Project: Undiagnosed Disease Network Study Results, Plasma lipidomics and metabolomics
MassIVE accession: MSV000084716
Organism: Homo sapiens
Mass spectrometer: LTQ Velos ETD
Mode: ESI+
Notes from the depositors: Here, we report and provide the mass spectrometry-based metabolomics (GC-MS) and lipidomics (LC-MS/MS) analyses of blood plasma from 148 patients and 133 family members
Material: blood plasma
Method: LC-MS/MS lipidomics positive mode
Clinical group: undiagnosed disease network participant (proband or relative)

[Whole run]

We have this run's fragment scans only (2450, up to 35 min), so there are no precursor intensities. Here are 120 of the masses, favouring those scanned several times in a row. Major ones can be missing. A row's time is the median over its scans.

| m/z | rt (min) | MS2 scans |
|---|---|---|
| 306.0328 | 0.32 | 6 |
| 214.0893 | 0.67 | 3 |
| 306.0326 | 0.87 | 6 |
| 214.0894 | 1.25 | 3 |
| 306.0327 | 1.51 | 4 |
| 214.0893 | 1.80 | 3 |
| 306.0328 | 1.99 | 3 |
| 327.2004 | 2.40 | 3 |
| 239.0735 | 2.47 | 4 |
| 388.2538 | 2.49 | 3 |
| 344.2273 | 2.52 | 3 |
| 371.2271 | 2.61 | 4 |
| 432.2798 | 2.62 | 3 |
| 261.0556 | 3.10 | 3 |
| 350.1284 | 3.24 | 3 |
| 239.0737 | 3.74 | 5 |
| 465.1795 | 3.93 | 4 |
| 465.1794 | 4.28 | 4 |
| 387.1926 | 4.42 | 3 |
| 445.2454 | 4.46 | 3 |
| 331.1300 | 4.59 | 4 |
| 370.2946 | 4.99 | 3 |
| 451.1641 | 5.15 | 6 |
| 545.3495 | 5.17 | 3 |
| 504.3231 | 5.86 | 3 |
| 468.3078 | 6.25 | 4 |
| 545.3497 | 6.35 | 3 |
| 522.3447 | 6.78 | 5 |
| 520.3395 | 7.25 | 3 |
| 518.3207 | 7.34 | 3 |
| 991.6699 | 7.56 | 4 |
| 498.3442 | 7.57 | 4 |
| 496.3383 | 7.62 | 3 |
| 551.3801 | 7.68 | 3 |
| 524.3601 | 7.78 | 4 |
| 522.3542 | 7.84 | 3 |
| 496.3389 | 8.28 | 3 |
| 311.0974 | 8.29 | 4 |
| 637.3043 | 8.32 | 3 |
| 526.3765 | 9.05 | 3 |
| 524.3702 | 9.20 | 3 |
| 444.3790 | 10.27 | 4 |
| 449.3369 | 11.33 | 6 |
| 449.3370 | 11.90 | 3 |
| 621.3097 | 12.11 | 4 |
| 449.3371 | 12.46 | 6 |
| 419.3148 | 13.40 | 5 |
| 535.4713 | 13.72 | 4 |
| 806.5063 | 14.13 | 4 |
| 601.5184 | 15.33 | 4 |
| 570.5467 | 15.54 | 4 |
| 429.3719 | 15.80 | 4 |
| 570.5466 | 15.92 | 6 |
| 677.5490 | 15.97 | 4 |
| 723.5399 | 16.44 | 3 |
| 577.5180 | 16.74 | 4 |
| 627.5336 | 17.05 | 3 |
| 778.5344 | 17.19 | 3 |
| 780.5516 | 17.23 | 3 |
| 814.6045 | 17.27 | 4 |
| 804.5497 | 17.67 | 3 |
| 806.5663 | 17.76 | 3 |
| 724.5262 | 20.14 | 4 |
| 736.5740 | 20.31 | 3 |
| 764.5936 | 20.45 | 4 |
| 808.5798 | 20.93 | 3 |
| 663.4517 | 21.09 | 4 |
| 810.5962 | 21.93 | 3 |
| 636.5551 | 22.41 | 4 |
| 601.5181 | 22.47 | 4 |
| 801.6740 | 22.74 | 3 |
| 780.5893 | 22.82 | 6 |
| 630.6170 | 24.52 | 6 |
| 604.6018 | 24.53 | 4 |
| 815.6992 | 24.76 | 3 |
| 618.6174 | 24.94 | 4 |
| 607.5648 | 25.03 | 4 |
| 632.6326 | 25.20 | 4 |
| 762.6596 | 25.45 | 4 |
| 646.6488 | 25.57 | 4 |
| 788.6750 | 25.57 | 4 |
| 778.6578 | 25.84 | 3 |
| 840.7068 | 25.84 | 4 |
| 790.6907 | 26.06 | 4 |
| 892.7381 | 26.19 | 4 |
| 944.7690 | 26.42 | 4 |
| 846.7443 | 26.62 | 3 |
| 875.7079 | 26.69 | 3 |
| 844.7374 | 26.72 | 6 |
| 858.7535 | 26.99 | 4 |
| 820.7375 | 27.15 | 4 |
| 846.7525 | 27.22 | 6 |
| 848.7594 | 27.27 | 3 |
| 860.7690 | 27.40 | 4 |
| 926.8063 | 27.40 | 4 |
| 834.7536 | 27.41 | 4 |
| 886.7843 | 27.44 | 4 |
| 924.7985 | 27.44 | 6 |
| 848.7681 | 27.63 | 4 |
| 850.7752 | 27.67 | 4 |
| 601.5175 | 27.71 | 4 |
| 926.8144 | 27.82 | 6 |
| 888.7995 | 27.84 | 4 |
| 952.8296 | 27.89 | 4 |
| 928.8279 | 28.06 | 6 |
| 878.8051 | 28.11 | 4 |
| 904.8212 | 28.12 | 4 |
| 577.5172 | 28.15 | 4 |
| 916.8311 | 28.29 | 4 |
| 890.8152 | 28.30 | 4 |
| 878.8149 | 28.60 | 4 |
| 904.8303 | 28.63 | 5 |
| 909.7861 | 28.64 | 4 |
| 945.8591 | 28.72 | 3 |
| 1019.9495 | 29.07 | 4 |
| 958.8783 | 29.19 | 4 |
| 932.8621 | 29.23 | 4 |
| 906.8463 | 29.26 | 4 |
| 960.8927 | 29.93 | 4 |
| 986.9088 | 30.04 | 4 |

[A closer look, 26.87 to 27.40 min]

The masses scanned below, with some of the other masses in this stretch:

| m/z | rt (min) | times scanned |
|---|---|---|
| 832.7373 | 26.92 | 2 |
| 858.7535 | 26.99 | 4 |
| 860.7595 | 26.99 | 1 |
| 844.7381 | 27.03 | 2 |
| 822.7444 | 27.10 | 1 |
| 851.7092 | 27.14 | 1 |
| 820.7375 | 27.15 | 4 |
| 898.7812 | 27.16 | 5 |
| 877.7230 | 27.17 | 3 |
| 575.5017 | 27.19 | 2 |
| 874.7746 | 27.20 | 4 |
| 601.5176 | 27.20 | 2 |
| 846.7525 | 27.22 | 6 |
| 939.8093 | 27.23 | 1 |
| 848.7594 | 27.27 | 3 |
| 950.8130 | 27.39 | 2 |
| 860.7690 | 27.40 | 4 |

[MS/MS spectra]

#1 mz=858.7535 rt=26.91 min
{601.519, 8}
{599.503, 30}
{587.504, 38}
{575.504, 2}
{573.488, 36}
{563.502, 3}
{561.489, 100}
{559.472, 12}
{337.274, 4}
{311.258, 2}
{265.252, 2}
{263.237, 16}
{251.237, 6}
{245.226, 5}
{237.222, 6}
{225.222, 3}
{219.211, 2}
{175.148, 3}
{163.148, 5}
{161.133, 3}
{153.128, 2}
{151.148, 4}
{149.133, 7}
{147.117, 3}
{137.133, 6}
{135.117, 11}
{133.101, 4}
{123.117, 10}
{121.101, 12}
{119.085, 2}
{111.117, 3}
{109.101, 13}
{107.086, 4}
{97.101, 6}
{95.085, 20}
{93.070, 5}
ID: Level 3: TG 51:4 | C54H96O6 | [M+NH4]+. Sum composition; the individual chains are not resolved.
Assigned peaks: m/z 93.070 C7H9+ | m/z 95.085 C7H11+ | m/z 97.101 C7H13+ | m/z 107.086 C8H11+ | m/z 109.101 C8H13+ | m/z 121.101 C9H13+ | m/z 123.117 C9H15+ | m/z 135.117 C10H15+ | m/z 137.133 C10H17+ | m/z 149.133 C11H17+ | m/z 163.148 C12H19+ | m/z 237.222 C16H29O+ | m/z 245.226 C18H29+ | m/z 251.237 C17H31O+ | m/z 263.237 C18H31O+ | m/z 559.472 C36H63O4+ | m/z 561.489 C36H65O4+ | m/z 573.488 C37H65O4+ | m/z 587.504 C38H67O4+ | m/z 599.503 C39H67O4+ | m/z 601.519 C39H69O4+

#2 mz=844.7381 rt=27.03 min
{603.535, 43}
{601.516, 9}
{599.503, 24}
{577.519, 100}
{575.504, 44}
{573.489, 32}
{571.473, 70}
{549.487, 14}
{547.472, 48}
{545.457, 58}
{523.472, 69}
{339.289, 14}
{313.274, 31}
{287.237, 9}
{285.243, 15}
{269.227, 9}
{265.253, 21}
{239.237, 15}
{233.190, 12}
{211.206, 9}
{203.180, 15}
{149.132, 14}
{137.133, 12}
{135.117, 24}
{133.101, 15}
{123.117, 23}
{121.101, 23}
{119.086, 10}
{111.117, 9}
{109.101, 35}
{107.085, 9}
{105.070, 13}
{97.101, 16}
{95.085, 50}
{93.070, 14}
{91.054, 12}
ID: Level 3: TG 50:4 | C53H94O6 | [M+NH4]+.
Assigned peaks: m/z 91.054 C7H7+ | m/z 93.070 C7H9+ | m/z 95.085 C7H11+ | m/z 97.101 C7H13+ | m/z 105.070 C8H9+ | m/z 107.085 C8H11+ | m/z 109.101 C8H13+ | m/z 111.117 C8H15+ | m/z 119.086 C9H11+ | m/z 121.101 C9H13+ | m/z 123.117 C9H15+ | m/z 133.101 C10H13+ | m/z 135.117 C10H15+ | m/z 137.133 C10H17+ | m/z 149.132 C11H17+ | m/z 203.180 C15H23+ | m/z 211.206 C14H27O+ | m/z 233.190 C16H25O+ | m/z 239.237 C16H31O+ | m/z 265.253 C18H33O+ | m/z 269.227 C20H29+ | m/z 285.243 C17H33O3+ | m/z 287.237 C20H31O+ | m/z 313.274 C19H37O3+ | m/z 339.289 C21H39O3+ | m/z 523.472 C33H63O4+ | m/z 545.457 C35H61O4+ | m/z 547.472 C35H63O4+ | m/z 549.487 C35H65O4+ | m/z 571.473 C37H63O4+ | m/z 573.489 C37H65O4+ | m/z 575.504 C37H67O4+ | m/z 577.519 C37H69O4+ | m/z 599.503 C39H67O4+ | m/z 603.535 C39H71O4+

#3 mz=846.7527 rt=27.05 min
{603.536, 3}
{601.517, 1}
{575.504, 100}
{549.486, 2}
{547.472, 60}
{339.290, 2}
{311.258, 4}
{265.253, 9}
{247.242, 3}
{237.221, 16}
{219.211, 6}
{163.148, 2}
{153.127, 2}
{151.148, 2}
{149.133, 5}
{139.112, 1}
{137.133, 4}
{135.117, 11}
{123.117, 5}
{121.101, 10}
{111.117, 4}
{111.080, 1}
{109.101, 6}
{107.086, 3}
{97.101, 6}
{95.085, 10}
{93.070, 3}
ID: Lipid: TG 50:3 (C53H96O6, [M+NH4]+).
Assigned peaks: m/z 95.085 C7H11+ | m/z 97.101 C7H13+ | m/z 109.101 C8H13+ | m/z 121.101 C9H13+ | m/z 123.117 C9H15+ | m/z 135.117 C10H15+ | m/z 149.133 C11H17+ | m/z 219.211 C16H27+ | m/z 237.221 C16H29O+ | m/z 265.253 C18H33O+ | m/z 547.472 C35H63O4+ | m/z 575.504 C37H67O4+

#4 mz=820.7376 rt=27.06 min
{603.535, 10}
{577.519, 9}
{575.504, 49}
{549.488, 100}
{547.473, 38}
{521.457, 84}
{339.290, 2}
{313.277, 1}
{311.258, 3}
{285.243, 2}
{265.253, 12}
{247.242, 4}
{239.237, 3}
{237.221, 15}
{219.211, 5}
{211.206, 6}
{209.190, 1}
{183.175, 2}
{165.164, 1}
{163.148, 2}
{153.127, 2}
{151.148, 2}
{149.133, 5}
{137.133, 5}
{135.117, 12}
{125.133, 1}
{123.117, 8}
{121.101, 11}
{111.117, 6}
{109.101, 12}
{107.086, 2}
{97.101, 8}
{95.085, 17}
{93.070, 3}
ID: [M+NH4]+ of TG 48:2, C51H94O6 (rule-based lipid annotation). Sum composition; the individual chains are not resolved.
Assigned peaks: m/z 95.085 C7H11+ | m/z 97.101 C7H13+ | m/z 109.101 C8H13+ | m/z 111.117 C8H15+ | m/z 121.101 C9H13+ | m/z 123.117 C9H15+ | m/z 135.117 C10H15+ | m/z 137.133 C10H17+ | m/z 149.133 C11H17+ | m/z 211.206 C14H27O+ | m/z 219.211 C16H27+ | m/z 237.221 C16H29O+ | m/z 265.253 C18H33O+ | m/z 521.457 C33H61O4+ | m/z 547.473 C35H63O4+ | m/z 549.488 C35H65O4+ | m/z 575.504 C37H67O4+ | m/z 577.519 C37H69O4+ | m/z 603.535 C39H71O4+

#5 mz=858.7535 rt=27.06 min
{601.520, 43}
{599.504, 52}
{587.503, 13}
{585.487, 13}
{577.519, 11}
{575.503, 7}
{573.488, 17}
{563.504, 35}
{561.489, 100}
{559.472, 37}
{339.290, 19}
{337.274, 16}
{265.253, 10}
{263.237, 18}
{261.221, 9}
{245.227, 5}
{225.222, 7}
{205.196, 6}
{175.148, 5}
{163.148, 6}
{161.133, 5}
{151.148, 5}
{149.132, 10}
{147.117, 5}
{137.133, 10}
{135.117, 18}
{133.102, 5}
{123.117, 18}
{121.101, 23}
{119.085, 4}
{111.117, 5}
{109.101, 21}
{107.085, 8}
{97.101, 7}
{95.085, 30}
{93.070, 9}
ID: [M+NH4]+ of TG 51:4, C54H96O6 (rule-based lipid annotation). Only the total of carbons and double bonds is known.
Assigned peaks: m/z 93.070 C7H9+ | m/z 95.085 C7H11+ | m/z 97.101 C7H13+ | m/z 107.085 C8H11+ | m/z 109.101 C8H13+ | m/z 111.117 C8H15+ | m/z 119.085 C9H11+ | m/z 121.101 C9H13+ | m/z 123.117 C9H15+ | m/z 133.102 C10H13+ | m/z 135.117 C10H15+ | m/z 137.133 C10H17+ | m/z 147.117 C11H15+ | m/z 149.132 C11H17+ | m/z 151.148 C11H19+ | m/z 161.133 C12H17+ | m/z 163.148 C12H19+ | m/z 175.148 C13H19+ | m/z 205.196 C15H25+ | m/z 225.222 C15H29O+ | m/z 245.227 C18H29+ | m/z 261.221 C18H29O+ | m/z 263.237 C18H31O+ | m/z 265.253 C18H33O+ | m/z 337.274 C21H37O3+ | m/z 339.290 C21H39O3+ | m/z 559.472 C36H63O4+ | m/z 561.489 C36H65O4+ | m/z 563.504 C36H67O4+ | m/z 573.488 C37H65O4+ | m/z 575.503 C37H67O4+ | m/z 577.519 C37H69O4+ | m/z 585.487 C38H65O4+ | m/z 587.503 C38H67O4+ | m/z 599.504 C39H67O4+ | m/z 601.520 C39H69O4+

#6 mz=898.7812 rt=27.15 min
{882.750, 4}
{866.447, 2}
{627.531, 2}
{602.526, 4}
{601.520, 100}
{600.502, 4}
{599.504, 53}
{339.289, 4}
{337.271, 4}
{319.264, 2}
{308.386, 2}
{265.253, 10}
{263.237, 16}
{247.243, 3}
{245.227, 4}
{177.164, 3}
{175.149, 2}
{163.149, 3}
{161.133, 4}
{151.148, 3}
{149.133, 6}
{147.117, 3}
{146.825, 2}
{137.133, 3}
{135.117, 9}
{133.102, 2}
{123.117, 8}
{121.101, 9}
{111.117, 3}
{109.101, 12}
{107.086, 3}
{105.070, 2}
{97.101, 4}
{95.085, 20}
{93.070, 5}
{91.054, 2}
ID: Level 3: TG 54:5 | C57H100O6 | [M+NH4]+.
Assigned peaks: m/z 93.070 C7H9+ | m/z 95.085 C7H11+ | m/z 97.101 C7H13+ | m/z 109.101 C8H13+ | m/z 121.101 C9H13+ | m/z 123.117 C9H15+ | m/z 135.117 C10H15+ | m/z 149.133 C11H17+ | m/z 263.237 C18H31O+ | m/z 265.253 C18H33O+ | m/z 599.504 C39H67O4+ | m/z 601.520 C39H69O4+

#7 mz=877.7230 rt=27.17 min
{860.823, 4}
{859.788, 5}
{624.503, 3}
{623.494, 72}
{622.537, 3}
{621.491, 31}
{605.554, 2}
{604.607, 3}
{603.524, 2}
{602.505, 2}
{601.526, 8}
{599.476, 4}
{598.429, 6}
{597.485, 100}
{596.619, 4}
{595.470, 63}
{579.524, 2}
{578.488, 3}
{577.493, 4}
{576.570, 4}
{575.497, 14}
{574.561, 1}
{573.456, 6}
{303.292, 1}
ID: Tentative composition C55H98NaO6+. Class: Glycerolipids.
Assigned peaks: m/z 597.485 C37H66NaO4+

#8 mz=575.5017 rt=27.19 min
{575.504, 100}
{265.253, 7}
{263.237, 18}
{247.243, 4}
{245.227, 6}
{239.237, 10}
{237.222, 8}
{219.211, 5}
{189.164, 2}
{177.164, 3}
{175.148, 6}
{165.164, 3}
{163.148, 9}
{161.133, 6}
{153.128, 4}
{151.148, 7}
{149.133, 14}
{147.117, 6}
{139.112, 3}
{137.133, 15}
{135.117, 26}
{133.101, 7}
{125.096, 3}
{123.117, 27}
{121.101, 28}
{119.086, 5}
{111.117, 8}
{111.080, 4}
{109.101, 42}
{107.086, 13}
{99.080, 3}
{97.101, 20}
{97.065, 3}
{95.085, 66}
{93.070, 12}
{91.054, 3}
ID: The ion is C37H67O4+. Class: Glycerolipids.
Assigned peaks: m/z 91.054 C7H7+ | m/z 93.070 C7H9+ | m/z 95.085 C7H11+ | m/z 97.101 C7H13+ | m/z 107.086 C8H11+ | m/z 109.101 C8H13+ | m/z 111.080 C7H11O+ | m/z 111.117 C8H15+ | m/z 119.086 C9H11+ | m/z 121.101 C9H13+ | m/z 123.117 C9H15+ | m/z 125.096 C8H13O+ | m/z 133.101 C10H13+ | m/z 135.117 C10H15+ | m/z 137.133 C10H17+ | m/z 139.112 C9H15O+ | m/z 147.117 C11H15+ | m/z 149.133 C11H17+ | m/z 151.148 C11H19+ | m/z 153.128 C10H17O+ | m/z 161.133 C12H17+ | m/z 163.148 C12H19+ | m/z 165.164 C12H21+ | m/z 175.148 C13H19+ | m/z 219.211 C16H27+ | m/z 237.222 C16H29O+ | m/z 239.237 C16H31O+ | m/z 245.227 C18H29+ | m/z 247.243 C18H31+ | m/z 263.237 C18H31O+ | m/z 265.253 C18H33O+ | m/z 575.504 precursor

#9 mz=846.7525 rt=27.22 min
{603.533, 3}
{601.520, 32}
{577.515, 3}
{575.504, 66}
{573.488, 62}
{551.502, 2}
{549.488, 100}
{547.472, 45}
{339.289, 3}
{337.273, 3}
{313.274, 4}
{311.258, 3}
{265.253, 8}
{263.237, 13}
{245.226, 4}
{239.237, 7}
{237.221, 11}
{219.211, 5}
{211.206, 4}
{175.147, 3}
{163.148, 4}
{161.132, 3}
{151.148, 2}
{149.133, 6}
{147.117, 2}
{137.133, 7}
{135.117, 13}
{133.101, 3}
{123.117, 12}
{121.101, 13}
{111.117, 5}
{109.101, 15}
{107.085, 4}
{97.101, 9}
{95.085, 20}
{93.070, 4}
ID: [M+NH4]+ of TG 50:3, C53H96O6 (rule-based lipid annotation).
Assigned peaks: m/z 95.085 C7H11+ | m/z 97.101 C7H13+ | m/z 107.085 C8H11+ | m/z 109.101 C8H13+ | m/z 111.117 C8H15+ | m/z 121.101 C9H13+ | m/z 123.117 C9H15+ | m/z 135.117 C10H15+ | m/z 137.133 C10H17+ | m/z 149.133 C11H17+ | m/z 219.211 C16H27+ | m/z 237.221 C16H29O+ | m/z 239.237 C16H31O+ | m/z 245.226 C18H29+ | m/z 263.237 C18H31O+ | m/z 265.253 C18H33O+ | m/z 313.274 C19H37O3+ | m/z 547.472 C35H63O4+ | m/z 549.488 C35H65O4+ | m/z 573.488 C37H65O4+ | m/z 575.504 C37H67O4+ | m/z 601.520 C39H69O4+

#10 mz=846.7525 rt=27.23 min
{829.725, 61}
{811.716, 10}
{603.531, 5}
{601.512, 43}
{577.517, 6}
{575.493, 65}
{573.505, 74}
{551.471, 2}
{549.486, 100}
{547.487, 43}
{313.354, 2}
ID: The ion is C53H100NO6+. Class: Glycerolipids.
Assigned peaks: m/z 549.486 C35H65O4+ | m/z 575.493 C36H65NO4+• | m/z 577.517 C37H69O4+ | m/z 811.716 C53H95O5+ (H2O + NH3 lost) | m/z 829.725 C53H97O6+ (NH3 lost)

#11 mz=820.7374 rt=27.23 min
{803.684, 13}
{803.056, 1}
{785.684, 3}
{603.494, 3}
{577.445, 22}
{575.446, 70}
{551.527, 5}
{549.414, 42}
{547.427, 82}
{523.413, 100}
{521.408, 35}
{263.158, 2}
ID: The ion is C51H98NO6+. A better scan would help confirm this. Some main peaks are unassigned, so the spectrum may be mixed.

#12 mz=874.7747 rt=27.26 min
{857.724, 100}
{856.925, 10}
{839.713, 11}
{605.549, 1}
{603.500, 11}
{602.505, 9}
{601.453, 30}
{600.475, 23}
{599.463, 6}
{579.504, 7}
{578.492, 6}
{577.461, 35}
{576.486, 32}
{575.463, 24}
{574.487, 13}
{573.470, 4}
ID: The ion is C55H102NO6+. The selected precursor is its M+2 isotope peak.

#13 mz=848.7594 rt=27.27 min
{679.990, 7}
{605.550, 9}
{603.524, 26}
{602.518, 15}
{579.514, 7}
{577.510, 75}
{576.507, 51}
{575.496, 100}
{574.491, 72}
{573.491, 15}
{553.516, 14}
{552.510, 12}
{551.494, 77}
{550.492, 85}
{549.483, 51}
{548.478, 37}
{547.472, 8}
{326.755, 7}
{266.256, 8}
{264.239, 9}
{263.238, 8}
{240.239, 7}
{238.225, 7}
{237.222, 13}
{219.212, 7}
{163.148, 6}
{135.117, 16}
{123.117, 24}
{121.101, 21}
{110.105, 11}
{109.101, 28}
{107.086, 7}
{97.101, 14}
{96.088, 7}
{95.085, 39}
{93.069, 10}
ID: The ion is C53H100NO6+. The selected precursor is its M+2 isotope peak.

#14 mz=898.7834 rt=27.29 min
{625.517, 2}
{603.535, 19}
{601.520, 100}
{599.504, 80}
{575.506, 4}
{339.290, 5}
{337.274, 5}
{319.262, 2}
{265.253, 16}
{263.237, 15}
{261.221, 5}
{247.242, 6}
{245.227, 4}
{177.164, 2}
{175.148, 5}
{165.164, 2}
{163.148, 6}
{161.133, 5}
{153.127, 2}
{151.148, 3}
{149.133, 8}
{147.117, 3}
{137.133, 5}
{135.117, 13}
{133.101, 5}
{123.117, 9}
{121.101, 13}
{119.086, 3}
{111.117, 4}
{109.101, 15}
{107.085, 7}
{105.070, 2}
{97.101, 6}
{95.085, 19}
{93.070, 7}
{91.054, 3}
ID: triacylglycerol; TG 54:5; C57H100O6; [M+NH4]+. Only the total of carbons and double bonds is known.
Assigned peaks: m/z 93.070 C7H9+ | m/z 95.085 C7H11+ | m/z 97.101 C7H13+ | m/z 107.085 C8H11+ | m/z 109.101 C8H13+ | m/z 121.101 C9H13+ | m/z 123.117 C9H15+ | m/z 133.101 C10H13+ | m/z 135.117 C10H15+ | m/z 137.133 C10H17+ | m/z 149.133 C11H17+ | m/z 161.133 C12H17+ | m/z 163.148 C12H19+ | m/z 175.148 C13H19+ | m/z 245.227 C18H29+ | m/z 247.242 C18H31+ | m/z 261.221 C18H29O+ | m/z 263.237 C18H31O+ | m/z 265.253 C18H33O+ | m/z 337.274 C21H37O3+ | m/z 339.290 C21H39O3+ | m/z 599.504 C39H67O4+ | m/z 601.520 C39H69O4+ | m/z 603.535 C39H71O4+

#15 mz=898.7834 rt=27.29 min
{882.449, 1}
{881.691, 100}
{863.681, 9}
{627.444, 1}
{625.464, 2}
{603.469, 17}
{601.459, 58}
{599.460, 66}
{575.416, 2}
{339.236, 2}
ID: Tentative composition C57H104NO6+. Some main peaks are unassigned, so the spectrum may be mixed.

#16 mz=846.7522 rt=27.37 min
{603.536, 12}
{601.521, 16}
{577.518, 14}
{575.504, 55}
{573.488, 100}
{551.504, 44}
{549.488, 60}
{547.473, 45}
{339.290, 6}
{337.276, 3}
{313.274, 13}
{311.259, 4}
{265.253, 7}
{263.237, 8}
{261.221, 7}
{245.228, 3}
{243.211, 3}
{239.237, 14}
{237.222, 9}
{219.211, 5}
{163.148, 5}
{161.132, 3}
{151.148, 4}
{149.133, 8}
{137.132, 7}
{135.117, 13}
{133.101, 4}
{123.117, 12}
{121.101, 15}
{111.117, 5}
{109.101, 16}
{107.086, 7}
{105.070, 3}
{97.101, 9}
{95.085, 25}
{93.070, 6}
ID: [M+NH4]+ of TG 50:3, C53H96O6 (rule-based lipid annotation).
Assigned peaks: m/z 93.070 C7H9+ | m/z 95.085 C7H11+ | m/z 97.101 C7H13+ | m/z 107.086 C8H11+ | m/z 109.101 C8H13+ | m/z 111.117 C8H15+ | m/z 121.101 C9H13+ | m/z 123.117 C9H15+ | m/z 135.117 C10H15+ | m/z 137.132 C10H17+ | m/z 149.133 C11H17+ | m/z 151.148 C11H19+ | m/z 163.148 C12H19+ | m/z 219.211 C16H27+ | m/z 237.222 C16H29O+ | m/z 239.237 C16H31O+ | m/z 261.221 C18H29O+ | m/z 263.237 C18H31O+ | m/z 265.253 C18H33O+ | m/z 313.274 C19H37O3+ | m/z 339.290 C21H39O3+ | m/z 547.473 C35H63O4+ | m/z 549.488 C35H65O4+ | m/z 551.504 C35H67O4+ | m/z 573.488 C37H65O4+ | m/z 575.504 C37H67O4+ | m/z 577.518 C37H69O4+ | m/z 601.521 C39H69O4+ | m/z 603.536 C39H71O4+

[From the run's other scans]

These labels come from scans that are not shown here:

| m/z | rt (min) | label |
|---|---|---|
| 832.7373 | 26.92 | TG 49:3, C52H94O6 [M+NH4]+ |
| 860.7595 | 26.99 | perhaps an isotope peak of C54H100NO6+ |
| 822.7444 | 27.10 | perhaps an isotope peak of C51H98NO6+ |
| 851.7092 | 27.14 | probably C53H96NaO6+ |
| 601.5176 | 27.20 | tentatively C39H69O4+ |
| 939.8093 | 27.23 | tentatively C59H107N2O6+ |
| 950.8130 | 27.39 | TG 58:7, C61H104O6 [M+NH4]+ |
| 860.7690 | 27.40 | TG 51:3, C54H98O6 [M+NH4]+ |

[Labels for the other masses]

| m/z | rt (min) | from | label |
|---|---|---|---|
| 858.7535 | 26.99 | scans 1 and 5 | TG 51:4, C54H96O6 [M+NH4]+ |
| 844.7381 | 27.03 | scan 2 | TG 50:4, C53H94O6 [M+NH4]+ |
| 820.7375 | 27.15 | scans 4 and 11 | TG 48:2, C51H94O6 [M+NH4]+ |
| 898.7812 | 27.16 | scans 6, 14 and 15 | TG 54:5, C57H100O6 [M+NH4]+ |
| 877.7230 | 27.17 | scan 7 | tentatively C55H98NaO6+ |
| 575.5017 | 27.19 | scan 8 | C37H67O4+ |
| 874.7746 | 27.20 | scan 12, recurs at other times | perhaps an isotope peak of C55H102NO6+ (perhaps background, or a peak's tail) |
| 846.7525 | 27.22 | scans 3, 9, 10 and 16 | TG 50:3, C53H96O6 [M+NH4]+ |
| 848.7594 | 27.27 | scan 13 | perhaps an isotope peak of C53H100NO6+ |